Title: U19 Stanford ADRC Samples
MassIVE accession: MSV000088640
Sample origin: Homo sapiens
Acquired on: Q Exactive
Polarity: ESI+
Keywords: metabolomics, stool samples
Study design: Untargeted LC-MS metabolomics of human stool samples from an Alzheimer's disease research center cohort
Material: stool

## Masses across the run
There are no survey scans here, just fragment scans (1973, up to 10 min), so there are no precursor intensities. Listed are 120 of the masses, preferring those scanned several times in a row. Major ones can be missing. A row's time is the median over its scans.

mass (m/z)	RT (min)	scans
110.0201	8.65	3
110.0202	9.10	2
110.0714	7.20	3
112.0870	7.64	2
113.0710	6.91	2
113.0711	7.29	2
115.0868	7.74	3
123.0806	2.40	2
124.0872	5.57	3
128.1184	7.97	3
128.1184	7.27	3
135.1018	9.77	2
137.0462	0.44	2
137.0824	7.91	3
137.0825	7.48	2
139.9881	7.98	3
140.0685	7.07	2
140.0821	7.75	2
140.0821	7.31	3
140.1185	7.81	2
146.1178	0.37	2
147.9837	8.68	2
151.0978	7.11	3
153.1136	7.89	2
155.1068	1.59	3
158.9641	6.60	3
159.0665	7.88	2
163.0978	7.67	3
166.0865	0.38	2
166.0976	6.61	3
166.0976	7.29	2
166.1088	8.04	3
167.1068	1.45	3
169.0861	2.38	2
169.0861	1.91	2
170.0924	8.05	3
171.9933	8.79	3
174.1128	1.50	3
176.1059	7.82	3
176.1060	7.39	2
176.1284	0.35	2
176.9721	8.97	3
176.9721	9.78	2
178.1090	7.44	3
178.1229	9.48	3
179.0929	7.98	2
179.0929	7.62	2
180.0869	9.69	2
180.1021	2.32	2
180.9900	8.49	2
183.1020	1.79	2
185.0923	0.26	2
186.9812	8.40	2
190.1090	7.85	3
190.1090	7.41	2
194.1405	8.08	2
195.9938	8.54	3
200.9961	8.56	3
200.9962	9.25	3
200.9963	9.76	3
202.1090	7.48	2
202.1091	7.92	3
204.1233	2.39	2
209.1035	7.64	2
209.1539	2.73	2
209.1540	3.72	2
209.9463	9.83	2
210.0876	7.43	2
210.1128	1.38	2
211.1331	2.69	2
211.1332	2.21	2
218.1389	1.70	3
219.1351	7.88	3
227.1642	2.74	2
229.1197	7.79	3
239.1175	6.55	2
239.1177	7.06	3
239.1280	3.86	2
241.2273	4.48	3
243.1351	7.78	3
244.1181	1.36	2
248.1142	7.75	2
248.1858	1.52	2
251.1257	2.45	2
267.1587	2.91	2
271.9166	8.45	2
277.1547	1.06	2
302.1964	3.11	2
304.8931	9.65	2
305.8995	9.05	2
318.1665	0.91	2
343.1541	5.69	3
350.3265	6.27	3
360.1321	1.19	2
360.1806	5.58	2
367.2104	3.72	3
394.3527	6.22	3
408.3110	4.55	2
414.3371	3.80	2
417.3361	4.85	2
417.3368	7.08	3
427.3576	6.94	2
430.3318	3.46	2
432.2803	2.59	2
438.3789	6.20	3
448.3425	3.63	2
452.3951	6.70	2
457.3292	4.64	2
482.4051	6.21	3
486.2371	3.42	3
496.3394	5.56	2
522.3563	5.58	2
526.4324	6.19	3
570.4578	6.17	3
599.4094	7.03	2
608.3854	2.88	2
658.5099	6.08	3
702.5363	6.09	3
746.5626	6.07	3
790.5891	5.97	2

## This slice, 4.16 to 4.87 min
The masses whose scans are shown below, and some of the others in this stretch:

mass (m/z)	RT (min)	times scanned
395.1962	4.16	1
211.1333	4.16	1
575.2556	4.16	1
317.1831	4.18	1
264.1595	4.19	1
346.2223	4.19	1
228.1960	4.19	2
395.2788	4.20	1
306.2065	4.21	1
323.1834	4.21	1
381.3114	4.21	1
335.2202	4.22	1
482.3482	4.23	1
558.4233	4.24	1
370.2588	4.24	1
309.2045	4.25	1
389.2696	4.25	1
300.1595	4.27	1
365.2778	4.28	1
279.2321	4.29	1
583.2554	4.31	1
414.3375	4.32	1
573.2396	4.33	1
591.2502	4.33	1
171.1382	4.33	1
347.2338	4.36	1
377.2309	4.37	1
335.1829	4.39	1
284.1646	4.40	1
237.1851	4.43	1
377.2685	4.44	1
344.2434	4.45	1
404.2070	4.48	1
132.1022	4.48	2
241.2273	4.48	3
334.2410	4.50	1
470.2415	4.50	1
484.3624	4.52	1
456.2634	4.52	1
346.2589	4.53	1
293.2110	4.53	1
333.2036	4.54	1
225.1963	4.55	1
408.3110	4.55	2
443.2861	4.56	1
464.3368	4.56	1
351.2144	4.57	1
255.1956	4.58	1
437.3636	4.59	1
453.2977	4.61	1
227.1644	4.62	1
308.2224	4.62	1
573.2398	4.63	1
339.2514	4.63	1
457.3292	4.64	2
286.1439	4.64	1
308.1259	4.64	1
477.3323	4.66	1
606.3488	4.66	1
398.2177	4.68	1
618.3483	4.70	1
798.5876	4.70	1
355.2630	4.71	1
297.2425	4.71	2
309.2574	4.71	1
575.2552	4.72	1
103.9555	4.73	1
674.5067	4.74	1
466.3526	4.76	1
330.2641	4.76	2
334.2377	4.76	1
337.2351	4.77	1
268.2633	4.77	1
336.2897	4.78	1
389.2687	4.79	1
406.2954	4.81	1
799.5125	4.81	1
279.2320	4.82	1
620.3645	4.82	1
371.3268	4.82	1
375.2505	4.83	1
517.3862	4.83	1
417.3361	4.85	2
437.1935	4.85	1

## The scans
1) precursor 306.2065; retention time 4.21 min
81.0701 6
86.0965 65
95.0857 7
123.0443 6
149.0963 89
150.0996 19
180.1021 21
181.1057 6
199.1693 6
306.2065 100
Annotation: Best ion formula, uncertain: C18H28NO3+.
Assigned peaks: 81.0701: C6H9+; 86.0965: C5H12N+; 95.0857: C7H11+; 123.0443: C7H7O2+; 149.0963: C10H13O+; 180.1021: C10H14NO2+; 199.1693: C12H23O2+; 306.2065: precursor

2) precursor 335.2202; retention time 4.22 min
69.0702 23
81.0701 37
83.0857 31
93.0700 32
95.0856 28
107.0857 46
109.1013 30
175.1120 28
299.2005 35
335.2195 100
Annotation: The ion is C18H32NaO4+. Another ion of the same compound would help confirm this.
Assigned peaks: 69.0702: C5H9+; 81.0701: C6H9+; 83.0857: C6H11+; 93.0700: C7H9+; 95.0856: C7H11+; 107.0857: C8H11+; 109.1013: C8H13+; 175.1120: C12H15O+; 335.2195: precursor

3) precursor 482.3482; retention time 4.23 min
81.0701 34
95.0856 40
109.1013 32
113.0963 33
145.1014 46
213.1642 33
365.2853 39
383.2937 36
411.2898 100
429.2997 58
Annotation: The ion is C27H48NO6+. A better scan would help confirm this.
Assigned peaks: 81.0701: C6H9+; 95.0856: C7H11+; 109.1013: C8H13+; 113.0963: C7H13O+; 145.1014: C11H13+; 213.1642: C16H21+; 365.2853: C26H37O+; 383.2937: C26H39O2+; 411.2898: C27H39O3+; 429.2997: C27H41O4+ loss of 2 H2O + NH3

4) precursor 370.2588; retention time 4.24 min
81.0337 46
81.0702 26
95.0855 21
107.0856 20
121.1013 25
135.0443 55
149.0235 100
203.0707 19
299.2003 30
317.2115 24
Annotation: The ion is C20H36NO5+.
Assigned peaks: 81.0337: C5H5O+; 81.0702: C6H9+; 95.0855: C7H11+; 107.0856: C8H11+; 121.1013: C9H13+; 135.0443: C8H7O2+; 149.0235: C8H5O3+; 203.0707: C12H11O3+; 299.2003: C20H27O2+; 317.2115: C20H29O3+ loss of 2 H2O + NH3

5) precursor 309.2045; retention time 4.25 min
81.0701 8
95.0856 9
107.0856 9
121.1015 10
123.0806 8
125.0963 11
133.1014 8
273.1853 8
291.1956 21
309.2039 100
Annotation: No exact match. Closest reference: FA 18:3;O2 ([M+H-H2O]+ 293.2111), shifted by +15.9949 (+O). Ion formula C18H29O4+. Probably an extra oxygen (hydroxylated or oxidized form); the site is not known. The formula is firmer than the structure.
Assigned peaks: 81.0701: C6H9+; 95.0856: C7H11+; 107.0856: C8H11+; 121.1015: C9H13+; 123.0806: C8H11O+; 125.0963: C8H13O+; 133.1014: C10H13+; 291.1956: C18H27O3+ loss of H2O; 309.2039: precursor

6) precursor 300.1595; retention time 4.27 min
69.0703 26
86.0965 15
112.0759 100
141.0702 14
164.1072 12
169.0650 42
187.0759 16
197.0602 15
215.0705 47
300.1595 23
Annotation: C18H22NO3+; most likely C18H21NO3 as [M+H]+. No structure assigned.
Structure candidates for C18H21NO3 [M+H]+, most likely first: 0.45 O=C(C=CC=CC=Cc1ccc(O)c(O)c1)N1CCCCC1; 0.09 O=C(CC=CC=Cc1ccc2c(c1)OCO2)N1CCCCC1; 0.46 none of these
Assigned peaks: 69.0703: C5H9+; 86.0965: C5H12N+; 112.0759: C6H10NO+; 141.0702: C11H9+; 164.1072: C10H14NO+; 169.0650: C12H9O+; 187.0759: C12H11O2+; 197.0602: C13H9O2+; 215.0705: C13H11O3+ loss of C5H11N; 300.1595: precursor

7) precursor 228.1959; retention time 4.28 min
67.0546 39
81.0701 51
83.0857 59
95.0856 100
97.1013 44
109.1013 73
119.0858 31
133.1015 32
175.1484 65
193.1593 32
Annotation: The ion is C13H26NO2+.
Assigned peaks: 67.0546: C5H7+; 81.0701: C6H9+; 83.0857: C6H11+; 95.0856: C7H11+; 97.1013: C7H13+; 109.1013: C8H13+; 119.0858: C9H11+; 133.1015: C10H13+; 175.1484: C13H19+ loss of 2 H2O + NH3; 193.1593: C13H21O+ loss of H2O + NH3

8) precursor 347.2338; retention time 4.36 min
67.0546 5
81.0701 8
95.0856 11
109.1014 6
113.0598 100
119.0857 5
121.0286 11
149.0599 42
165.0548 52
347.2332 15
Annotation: The ion is C20H31N2O3+.
Assigned peaks: 67.0546: C5H7+; 81.0701: C6H9+; 95.0856: C7H11+; 109.1014: C8H13+; 113.0598: C6H9O2+; 119.0857: C9H11+; 121.0286: C7H5O2+; 149.0599: C9H9O2+; 165.0548: C9H9O3+; 347.2332: precursor

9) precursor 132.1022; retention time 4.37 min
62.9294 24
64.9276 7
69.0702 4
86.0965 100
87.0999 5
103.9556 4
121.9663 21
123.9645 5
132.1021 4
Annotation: C6H14NO2+; most likely C6H13NO2 as [M+H]+. No structure assigned.
Structure candidates for C6H13NO2 [M+H]+, most likely first: 0.34 Leucine, CC(C)CC(N)C(=O)O; 0.13 Isoleucine, CCC(C)C(N)C(=O)O; 0.53 none of these
Assigned peaks: 69.0702: C5H9+ loss of CH5NO2; 86.0965: C5H12N+ loss of CH2O2; 132.1021: precursor

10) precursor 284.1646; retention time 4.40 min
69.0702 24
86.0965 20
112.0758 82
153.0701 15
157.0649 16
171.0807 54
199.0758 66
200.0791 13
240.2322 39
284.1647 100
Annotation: C18H22NO2+; most likely C18H21NO2 as [M+H]+. No structure assigned.
Structure candidates for C18H21NO2 [M+H]+, most likely first: 0.14 O=C(C=CC=CC=Cc1ccc(O)cc1)N1CCCCC1 (in silico); 0.86 none of these
Assigned peaks: 69.0702: C5H9+; 86.0965: C5H12N+; 112.0758: C6H10NO+; 153.0701: C12H9+; 157.0649: C11H9O+; 171.0807: C12H11O+; 199.0758: C13H11O2+ loss of C5H11N; 284.1647: precursor

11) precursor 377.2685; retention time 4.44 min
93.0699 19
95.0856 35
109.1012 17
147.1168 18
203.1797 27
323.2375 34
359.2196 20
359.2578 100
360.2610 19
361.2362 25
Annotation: Formula only (level 4): ion C23H37O4+; adduct uncertain.
Assigned peaks: 93.0699: C7H9+; 95.0856: C7H11+; 109.1012: C8H13+; 147.1168: C11H15+; 203.1797: C15H23+; 323.2375: C23H31O+ loss of 3 H2O; 359.2578: C23H35O3+ loss of H2O; 361.2362: C22H33O4+ loss of CH4

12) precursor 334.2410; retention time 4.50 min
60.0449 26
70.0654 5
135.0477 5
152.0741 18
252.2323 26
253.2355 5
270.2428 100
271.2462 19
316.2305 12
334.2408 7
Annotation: C17H36NO3S+; most likely C17H35NO3S as [M+H]+. No structure assigned.
Structure candidates for C17H35NO3S [M+H]+, most likely first: 0.19 CCCCCCCCCCCC(=O)NC(CO)CCS(C)=O (in silico); 0.81 none of these
Assigned peaks: 60.0449: C2H6NO+; 70.0654: C4H8N+; 135.0477: C5H11O2S+; 152.0741: C5H14NO2S+; 252.2323: C16H30NO+; 270.2428: C16H32NO2+ loss of CH4OS; 316.2305: C17H34NO2S+ loss of H2O; 334.2408: precursor

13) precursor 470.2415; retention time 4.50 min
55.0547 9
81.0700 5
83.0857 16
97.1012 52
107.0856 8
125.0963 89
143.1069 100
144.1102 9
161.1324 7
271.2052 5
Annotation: C20H40NO9S+; most likely C20H36O9S as [M+NH4]+. No structure assigned.
Assigned peaks: 55.0547: C4H7+; 81.0700: C6H9+; 83.0857: C6H11+; 97.1012: C7H13+; 107.0856: C8H11+; 125.0963: C8H13O+; 143.1069: C8H15O2+; 161.1324: C12H17+; 271.2052: C19H27O+

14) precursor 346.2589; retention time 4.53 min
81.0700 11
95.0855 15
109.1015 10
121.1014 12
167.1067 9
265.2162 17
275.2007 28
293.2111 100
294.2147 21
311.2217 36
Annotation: C18H36NO5+; most likely C18H32O5 as [M+NH4]+. No structure assigned. Class: Fatty Acyls.
Assigned peaks: 81.0700: C6H9+; 95.0855: C7H11+; 109.1015: C8H13+; 121.1014: C9H13+; 167.1067: C10H15O2+; 265.2162: C17H29O2+; 275.2007: C18H27O2+; 293.2111: C18H29O3+ loss of 2 H2O + NH3; 311.2217: C18H31O4+ loss of H2O + NH3

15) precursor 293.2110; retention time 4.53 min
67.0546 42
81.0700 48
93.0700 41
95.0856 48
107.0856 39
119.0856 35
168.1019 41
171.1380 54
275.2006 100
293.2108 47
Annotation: Comes out with scan 14, and the two masses fit one molecule, C18H32O5, as [M+NH4]+ there and [M+H-2H2O]+ here. The ion is then C18H29O3+.
Assigned peaks: 67.0546: C5H7+; 81.0700: C6H9+; 93.0700: C7H9+; 95.0856: C7H11+; 107.0856: C8H11+; 119.0856: C9H11+; 171.1380: C10H19O2+; 275.2006: C18H27O2+ loss of H2O; 293.2108: precursor

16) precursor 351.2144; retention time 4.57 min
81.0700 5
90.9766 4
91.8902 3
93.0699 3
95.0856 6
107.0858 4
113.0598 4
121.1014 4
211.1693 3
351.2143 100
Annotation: Comes out with scan 14, and the two masses fit one molecule, C18H32O5, as [M+NH4]+ there and [M+Na]+ here. A weak lead: FA 18:2;O3, C18H32O5, [M+Na]+. Another ion of the same compound would help confirm this.
Assigned peaks: 81.0700: C6H9+; 93.0699: C7H9+; 95.0856: C7H11+; 107.0858: C8H11+; 113.0598: C6H9O2+; 121.1014: C9H13+; 211.1693: C13H23O2+; 351.2143: precursor

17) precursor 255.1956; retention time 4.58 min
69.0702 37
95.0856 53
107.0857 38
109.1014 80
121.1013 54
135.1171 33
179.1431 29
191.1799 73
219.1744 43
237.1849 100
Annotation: The ion is C15H27O3+.
Assigned peaks: 69.0702: C5H9+; 95.0856: C7H11+; 107.0857: C8H11+; 109.1014: C8H13+; 121.1013: C9H13+; 135.1171: C10H15+; 179.1431: C12H19O+ loss of C3H8O2; 191.1799: C14H23+ loss of CH2O2 + H2O; 219.1744: C15H23O+ loss of 2 H2O; 237.1849: C15H25O2+ loss of H2O

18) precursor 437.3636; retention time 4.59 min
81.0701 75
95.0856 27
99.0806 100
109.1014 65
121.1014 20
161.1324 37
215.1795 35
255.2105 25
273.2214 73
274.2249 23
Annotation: C27H49O4+; most likely C27H48O4 as [M+H]+. No structure assigned.
Assigned peaks: 81.0701: C6H9+; 95.0856: C7H11+; 99.0806: C6H11O+; 109.1014: C8H13+; 121.1014: C9H13+; 161.1324: C12H17+; 215.1795: C16H23+

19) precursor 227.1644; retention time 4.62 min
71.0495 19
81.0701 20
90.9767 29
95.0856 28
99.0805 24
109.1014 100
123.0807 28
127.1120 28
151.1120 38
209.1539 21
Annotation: The ion is C13H23O3+.
Assigned peaks: 71.0495: C4H7O+; 81.0701: C6H9+; 95.0856: C7H11+; 99.0805: C6H11O+; 109.1014: C8H13+; 123.0807: C8H11O+; 127.1120: C8H15O+; 151.1120: C10H15O+ loss of C3H8O2; 209.1539: C13H21O2+ loss of H2O

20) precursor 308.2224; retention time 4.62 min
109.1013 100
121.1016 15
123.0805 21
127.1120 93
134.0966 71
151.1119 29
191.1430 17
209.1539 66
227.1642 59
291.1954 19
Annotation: The ion is C18H30NO3+.
Assigned peaks: 109.1013: C8H13+; 121.1016: C9H13+; 123.0805: C8H11O+; 127.1120: C8H15O+; 134.0966: C9H12N+; 151.1119: C10H15O+; 191.1430: C13H19O+; 209.1539: C13H21O2+ loss of C5H9NO; 227.1642: C13H23O3+ loss of C5H7N; 291.1954: C18H27O3+ loss of NH3

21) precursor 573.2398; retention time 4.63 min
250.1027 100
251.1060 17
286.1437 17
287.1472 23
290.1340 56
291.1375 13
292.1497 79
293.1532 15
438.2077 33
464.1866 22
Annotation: C33H34FN2O6+; most likely C33H33FN2O6 as [M+H]+. No structure assigned.
Structure candidates for C33H33FN2O6 [M+H]+, most likely first: 0.07 CC(C)c1c(C(=O)Nc2ccc(O)cc2)c(-c2ccccc2)c(-c2ccc(F)cc2)n1CCC(O)CC(=O)CC(=O)O (in silico); 0.03 CC(C)c1c(C(=O)Nc2ccccc2O)c(-c2ccccc2)c(-c2ccc(F)cc2)n1CCC(=O)CC(O)CC(=O)O (in silico); 0.90 none of these
Assigned peaks: 250.1027: C17H13FN+; 286.1437: C17H20NO3+; 290.1340: C20H17FN+; 292.1497: C20H19FN+

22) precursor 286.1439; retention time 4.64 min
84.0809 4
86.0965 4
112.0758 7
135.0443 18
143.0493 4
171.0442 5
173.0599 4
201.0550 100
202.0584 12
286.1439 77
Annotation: Piperine, C17H19NO3, [M+H]+, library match (level 2). SMILES O=C(C=CC=Cc1ccc2c(c1)OCO2)N1CCCCC1.
Assigned peaks: 84.0809: C5H10N+ tetrahydropyridinium (piperidine type); 86.0965: C5H12N+ (*N1CCCCC1); 112.0758: C6H10NO+ (*C(=O)N1CCCCC1); 135.0443: C8H7O2+; 143.0493: C10H7O+; 171.0442: C11H7O2+; 173.0599: C11H9O2+ (*C=CC=Cc1ccc2c(c1)OCO2); 201.0550: C12H9O3+ (*C(=O)C=CC=Cc1ccc2c(c1)OCO2); 286.1439: precursor

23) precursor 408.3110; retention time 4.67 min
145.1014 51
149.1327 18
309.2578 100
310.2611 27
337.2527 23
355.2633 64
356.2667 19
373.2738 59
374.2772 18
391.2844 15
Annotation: [M+NH4]+ of C24H38O4. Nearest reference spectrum 12-Ketolithocholic acid, O=C(O)CCC(C)C1CCC2C3CCC4CC(O)CCC4(C)C3CC(=O)C12C; the fit is partial, so an isomer is as likely.
Assigned peaks: 145.1014: C11H13+; 149.1327: C11H17+; 309.2578: C23H33+; 337.2527: C24H33O+; 355.2633: C24H35O2+ loss of 2 H2O + NH3; 373.2738: C24H37O3+ loss of H2O + NH3; 391.2844: C24H39O4+ loss of NH3

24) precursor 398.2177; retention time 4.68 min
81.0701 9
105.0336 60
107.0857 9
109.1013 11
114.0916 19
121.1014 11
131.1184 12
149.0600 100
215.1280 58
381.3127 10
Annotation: C20H32NO7+; most likely C20H28O7 as [M+NH4]+. No structure assigned.
Structure candidates for C20H28O7 [M+NH4]+, most likely first: 0.12 O=C(O)CCCCCCCC(=O)OCCOCCOC(=O)c1ccccc1 (in silico); 0.04 C#CCOCCOCCOCCOCCOCCOC(=O)c1ccccc1; 0.84 none of these
Assigned peaks: 81.0701: C6H9+; 105.0336: C7H5O+; 107.0857: C8H11+; 109.1013: C8H13+; 121.1014: C9H13+; 149.0600: C9H9O2+; 215.1280: C11H19O4+

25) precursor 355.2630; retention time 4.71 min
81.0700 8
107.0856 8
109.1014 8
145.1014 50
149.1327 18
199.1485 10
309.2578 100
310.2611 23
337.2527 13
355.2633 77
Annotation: The ion is C24H35O2+.
Assigned peaks: 81.0700: C6H9+; 107.0856: C8H11+; 109.1014: C8H13+; 145.1014: C11H13+; 149.1327: C11H17+; 199.1485: C15H19+; 309.2578: C23H33+ loss of CH2O2; 337.2527: C24H33O+ loss of H2O; 355.2633: precursor

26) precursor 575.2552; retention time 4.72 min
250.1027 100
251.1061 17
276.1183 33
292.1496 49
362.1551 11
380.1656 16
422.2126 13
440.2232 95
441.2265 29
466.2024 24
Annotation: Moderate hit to para-Hydroxyatorvastatin, CC(C)c1c(C(=O)Nc2ccc(O)cc2)c(-c2ccccc2)c(-c2ccc(F)cc2)n1CCC(O)CC(O)CC(=O)O; C33H35FN2O6 as [M+H]+. The formula is firmer than the structure. Alternative with the same formula: ortho-Hydroxyatorvastatin (CC(C)c1c(C(=O)Nc2ccccc2O)c(-c2ccccc2)c(-c2ccc(F)cc2)n1CCC(O)CC(O)CC(=O)O).
Assigned peaks: 250.1027: C17H13FN+; 276.1183: C19H15FN+; 292.1496: C20H19FN+

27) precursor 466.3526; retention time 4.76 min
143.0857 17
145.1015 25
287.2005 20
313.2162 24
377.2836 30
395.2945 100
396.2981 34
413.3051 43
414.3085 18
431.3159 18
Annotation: C27H48NO5+; most likely C27H44O5 as [M+NH4]+. No structure assigned. Class: Steroids and steroid derivatives.
Structure candidates for C27H44O5 [M+NH4]+, most likely first: 0.15 3alpha,12alpha-Dihydroxy-7-oxo-5beta-cholestan-26-oic acid, CC(CCCC(C)C1CCC2C3C(=O)CC4CC(O)CCC4(C)C3CC(O)C12C)C(=O)O; 0.04 CC1(C)CCC(C(C)(O)C2CCC3(O)C4=CCC5CC(O)C(O)CC5(C)C4CCC23C)O1; 0.81 none of these
Assigned peaks: 143.0857: C11H11+; 145.1015: C11H13+; 377.2836: C27H37O+; 395.2945: C27H39O2+; 413.3051: C27H41O3+ loss of 2 H2O + NH3; 431.3159: C27H43O4+ loss of H2O + NH3

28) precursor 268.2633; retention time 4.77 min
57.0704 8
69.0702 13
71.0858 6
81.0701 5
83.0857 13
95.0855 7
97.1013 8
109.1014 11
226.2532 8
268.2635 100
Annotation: Best ion formula, uncertain: C17H34NO+.
Assigned peaks: 57.0704: C4H9+; 69.0702: C5H9+; 71.0858: C5H11+; 81.0701: C6H9+; 83.0857: C6H11+; 95.0855: C7H11+; 97.1013: C7H13+; 109.1014: C8H13+; 226.2532: C15H32N+ loss of C2H2O; 268.2635: precursor

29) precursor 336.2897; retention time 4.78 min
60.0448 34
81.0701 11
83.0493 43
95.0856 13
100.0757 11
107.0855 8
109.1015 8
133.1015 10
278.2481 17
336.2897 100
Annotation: The ion is C21H38NO2+.
Assigned peaks: 60.0448: C2H6NO+; 81.0701: C6H9+; 83.0493: C5H7O+; 95.0856: C7H11+; 100.0757: C5H10NO+; 107.0855: C8H11+; 109.1015: C8H13+; 133.1015: C10H13+; 278.2481: C18H32NO+ loss of C3H6O; 336.2897: precursor

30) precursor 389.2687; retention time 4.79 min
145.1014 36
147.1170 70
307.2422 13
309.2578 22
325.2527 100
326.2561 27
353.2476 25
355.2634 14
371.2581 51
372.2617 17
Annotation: The ion is C24H37O4+.
Assigned peaks: 145.1014: C11H13+; 147.1170: C11H15+; 307.2422: C23H31+; 309.2578: C23H33+ loss of CH4O4; 325.2527: C23H33O+ loss of CH2O2 + H2O; 353.2476: C24H33O2+ loss of 2 H2O; 371.2581: C24H35O3+ loss of H2O

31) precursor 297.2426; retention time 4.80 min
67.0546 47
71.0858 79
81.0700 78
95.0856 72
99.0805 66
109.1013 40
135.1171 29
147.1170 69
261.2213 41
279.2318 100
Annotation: The ion is C18H33O3+.
Assigned peaks: 67.0546: C5H7+; 71.0858: C5H11+; 81.0700: C6H9+; 95.0856: C7H11+; 99.0805: C6H11O+; 109.1013: C8H13+; 135.1171: C10H15+; 147.1170: C11H15+; 261.2213: C18H29O+ loss of 2 H2O; 279.2318: C18H31O2+ loss of H2O

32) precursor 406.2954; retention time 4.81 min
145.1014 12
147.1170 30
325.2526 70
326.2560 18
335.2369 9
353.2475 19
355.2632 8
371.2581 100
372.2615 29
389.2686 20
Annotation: The ion is C24H40NO4+. Class: Steroids and steroid derivatives.
Assigned peaks: 145.1014: C11H13+; 147.1170: C11H15+; 325.2526: C23H33O+; 335.2369: C24H31O+; 353.2475: C24H33O2+ loss of 2 H2O + NH3; 371.2581: C24H35O3+ loss of H2O + NH3; 389.2686: C24H37O4+ loss of NH3

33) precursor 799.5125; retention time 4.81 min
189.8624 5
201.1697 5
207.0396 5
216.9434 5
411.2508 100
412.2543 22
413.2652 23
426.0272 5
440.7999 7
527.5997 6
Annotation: The ion is C48H72NaO8+. A better scan would help confirm this.
Assigned peaks: 411.2508: C24H36NaO4+; 413.2652: C24H38NaO4+

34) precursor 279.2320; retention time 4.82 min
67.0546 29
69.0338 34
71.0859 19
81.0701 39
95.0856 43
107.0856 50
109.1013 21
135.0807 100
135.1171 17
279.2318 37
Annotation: The ion is C18H31O2+.
Assigned peaks: 67.0546: C5H7+; 69.0338: C4H5O+; 71.0859: C5H11+; 81.0701: C6H9+; 95.0856: C7H11+; 107.0856: C8H11+; 109.1013: C8H13+; 135.0807: C9H11O+; 135.1171: C10H15+; 279.2318: precursor

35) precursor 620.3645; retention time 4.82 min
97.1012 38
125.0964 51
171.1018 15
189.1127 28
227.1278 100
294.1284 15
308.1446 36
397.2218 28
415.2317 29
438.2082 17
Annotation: The ion is C30H54NO12+.
Assigned peaks: 97.1012: C7H13+; 125.0964: C8H13O+; 171.1018: C9H15O3+; 189.1127: C9H17O4+; 227.1278: C12H19O4+; 294.1284: C22H16N+; 308.1446: C23H18N+; 397.2218: C21H33O7+; 415.2317: C21H35O8+

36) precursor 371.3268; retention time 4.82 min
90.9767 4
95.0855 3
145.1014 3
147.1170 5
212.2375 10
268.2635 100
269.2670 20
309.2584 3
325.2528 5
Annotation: Formula C21H43N2O3, ion [M]+. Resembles Myristamidopropyl betaine (CCCCCCCCCCCCCC(=O)NCCC[N+](C)(C)CC(=O)O) but not peak for peak; possibly an isomer. Branching and double-bond position are not determined by this spectrum.
Assigned peaks: 95.0855: C7H11+; 268.2635: C17H34NO+

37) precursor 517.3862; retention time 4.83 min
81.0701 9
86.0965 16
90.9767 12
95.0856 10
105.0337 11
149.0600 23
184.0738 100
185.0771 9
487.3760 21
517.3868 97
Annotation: Neutral losses: CH2O to 487.3760. Fragments with one fitting formula: 95.0856 C7H11+, 86.0965 C5H12N+, 81.0701 C6H9+.

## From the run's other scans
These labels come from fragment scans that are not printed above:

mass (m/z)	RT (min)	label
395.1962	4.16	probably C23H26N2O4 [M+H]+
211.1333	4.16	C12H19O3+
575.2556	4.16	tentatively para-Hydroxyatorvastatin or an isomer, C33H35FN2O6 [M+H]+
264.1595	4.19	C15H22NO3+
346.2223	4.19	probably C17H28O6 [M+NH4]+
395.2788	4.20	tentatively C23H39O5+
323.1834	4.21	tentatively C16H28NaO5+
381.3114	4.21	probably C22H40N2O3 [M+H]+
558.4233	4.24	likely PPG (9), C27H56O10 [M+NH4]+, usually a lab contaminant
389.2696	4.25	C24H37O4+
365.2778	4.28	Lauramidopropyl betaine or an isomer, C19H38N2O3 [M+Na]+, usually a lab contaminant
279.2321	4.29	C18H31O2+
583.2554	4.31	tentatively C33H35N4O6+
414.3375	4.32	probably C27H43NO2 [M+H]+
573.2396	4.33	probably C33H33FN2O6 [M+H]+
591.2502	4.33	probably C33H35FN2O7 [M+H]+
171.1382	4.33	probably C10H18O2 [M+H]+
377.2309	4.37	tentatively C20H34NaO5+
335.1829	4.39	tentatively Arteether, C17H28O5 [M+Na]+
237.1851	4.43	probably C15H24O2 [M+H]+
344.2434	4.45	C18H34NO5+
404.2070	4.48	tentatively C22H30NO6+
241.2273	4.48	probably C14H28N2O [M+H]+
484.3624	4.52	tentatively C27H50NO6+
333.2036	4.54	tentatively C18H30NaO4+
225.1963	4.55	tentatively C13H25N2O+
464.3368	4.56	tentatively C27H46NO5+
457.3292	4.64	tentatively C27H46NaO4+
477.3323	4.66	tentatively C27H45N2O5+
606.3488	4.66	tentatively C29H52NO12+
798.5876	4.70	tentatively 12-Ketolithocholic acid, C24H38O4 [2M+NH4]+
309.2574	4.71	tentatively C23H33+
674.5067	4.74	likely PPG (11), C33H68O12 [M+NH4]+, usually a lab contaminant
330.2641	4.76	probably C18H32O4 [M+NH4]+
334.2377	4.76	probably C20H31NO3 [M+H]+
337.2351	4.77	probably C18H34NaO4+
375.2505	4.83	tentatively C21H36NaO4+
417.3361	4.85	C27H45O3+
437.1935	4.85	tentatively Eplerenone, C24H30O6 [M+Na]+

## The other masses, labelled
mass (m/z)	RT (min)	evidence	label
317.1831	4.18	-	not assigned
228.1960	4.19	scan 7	C13H26NO2+
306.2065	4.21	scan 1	tentatively C18H28NO3+
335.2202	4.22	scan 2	probably C18H32NaO4+
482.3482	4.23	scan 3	probably C27H48NO6+
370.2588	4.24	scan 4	C20H36NO5+
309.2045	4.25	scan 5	C18H29O4+
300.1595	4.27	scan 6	probably C18H21NO3 [M+H]+
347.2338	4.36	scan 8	C20H31N2O3+
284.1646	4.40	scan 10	probably C18H21NO2 [M+H]+
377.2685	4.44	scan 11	C23H37O4+
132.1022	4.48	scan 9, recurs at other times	probably C6H13NO2 [M+H]+ (perhaps background, or a peak's tail)
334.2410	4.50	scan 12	probably C17H35NO3S [M+H]+
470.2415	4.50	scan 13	probably C20H36O9S [M+NH4]+
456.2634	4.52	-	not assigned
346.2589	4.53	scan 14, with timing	probably [M+NH4]+ of the molecule that gives 351.2144 (tentatively FA 18:2;O3)
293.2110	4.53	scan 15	C18H29O3+
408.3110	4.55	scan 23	tentatively 12-Ketolithocholic acid or an isomer, C24H38O4 [M+NH4]+
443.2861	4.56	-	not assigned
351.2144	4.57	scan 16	tentatively FA 18:2;O3, C18H32O5 [M+Na]+
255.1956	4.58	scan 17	C15H27O3+
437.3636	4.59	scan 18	probably C27H48O4 [M+H]+
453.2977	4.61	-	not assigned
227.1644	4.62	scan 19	C13H23O3+
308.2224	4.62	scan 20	C18H30NO3+
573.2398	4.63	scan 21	probably C33H33FN2O6 [M+H]+
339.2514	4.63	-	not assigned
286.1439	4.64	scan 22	putatively Piperine, C17H19NO3 [M+H]+
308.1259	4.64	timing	probably [M+Na]+ of the molecule that gives 286.1439 (putatively Piperine)
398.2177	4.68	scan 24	probably C20H28O7 [M+NH4]+
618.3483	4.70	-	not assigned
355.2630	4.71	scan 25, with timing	probably [M+H-2H2O]+ of the molecule that gives 798.5876 (tentatively 12-Ketolithocholic acid)
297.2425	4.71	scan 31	C18H33O3+
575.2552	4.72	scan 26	tentatively para-Hydroxyatorvastatin or an isomer, C33H35FN2O6 [M+H]+
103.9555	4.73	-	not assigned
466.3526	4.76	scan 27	probably C27H44O5 [M+NH4]+
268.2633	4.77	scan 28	tentatively C17H34NO+
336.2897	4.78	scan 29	C21H38NO2+
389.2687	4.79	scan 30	C24H37O4+
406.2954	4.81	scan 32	C24H40NO4+
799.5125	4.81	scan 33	probably C48H72NaO8+
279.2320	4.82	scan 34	C18H31O2+
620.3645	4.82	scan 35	C30H54NO12+
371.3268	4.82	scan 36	tentatively Myristamidopropyl betaine or an isomer, C21H43N2O3 [M]+, usually a lab contaminant
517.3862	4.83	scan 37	not assigned

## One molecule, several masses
- At 4.57 min, 2 masses probably come from one molecule, tentatively FA 18:2;O3 (C18H32O5): 351.2144 [M+Na]+ and 346.2589 [M+NH4]+.
- At 4.64 min, 2 masses probably come from one molecule, putatively Piperine (C17H19NO3): 286.1439 [M+H]+ and 308.1259 [M+Na]+.
- At 4.70 min, 2 masses probably come from one molecule, tentatively 12-Ketolithocholic acid (C24H38O4): 798.5876 [2M+NH4]+ and 355.2630 [M+H-2H2O]+.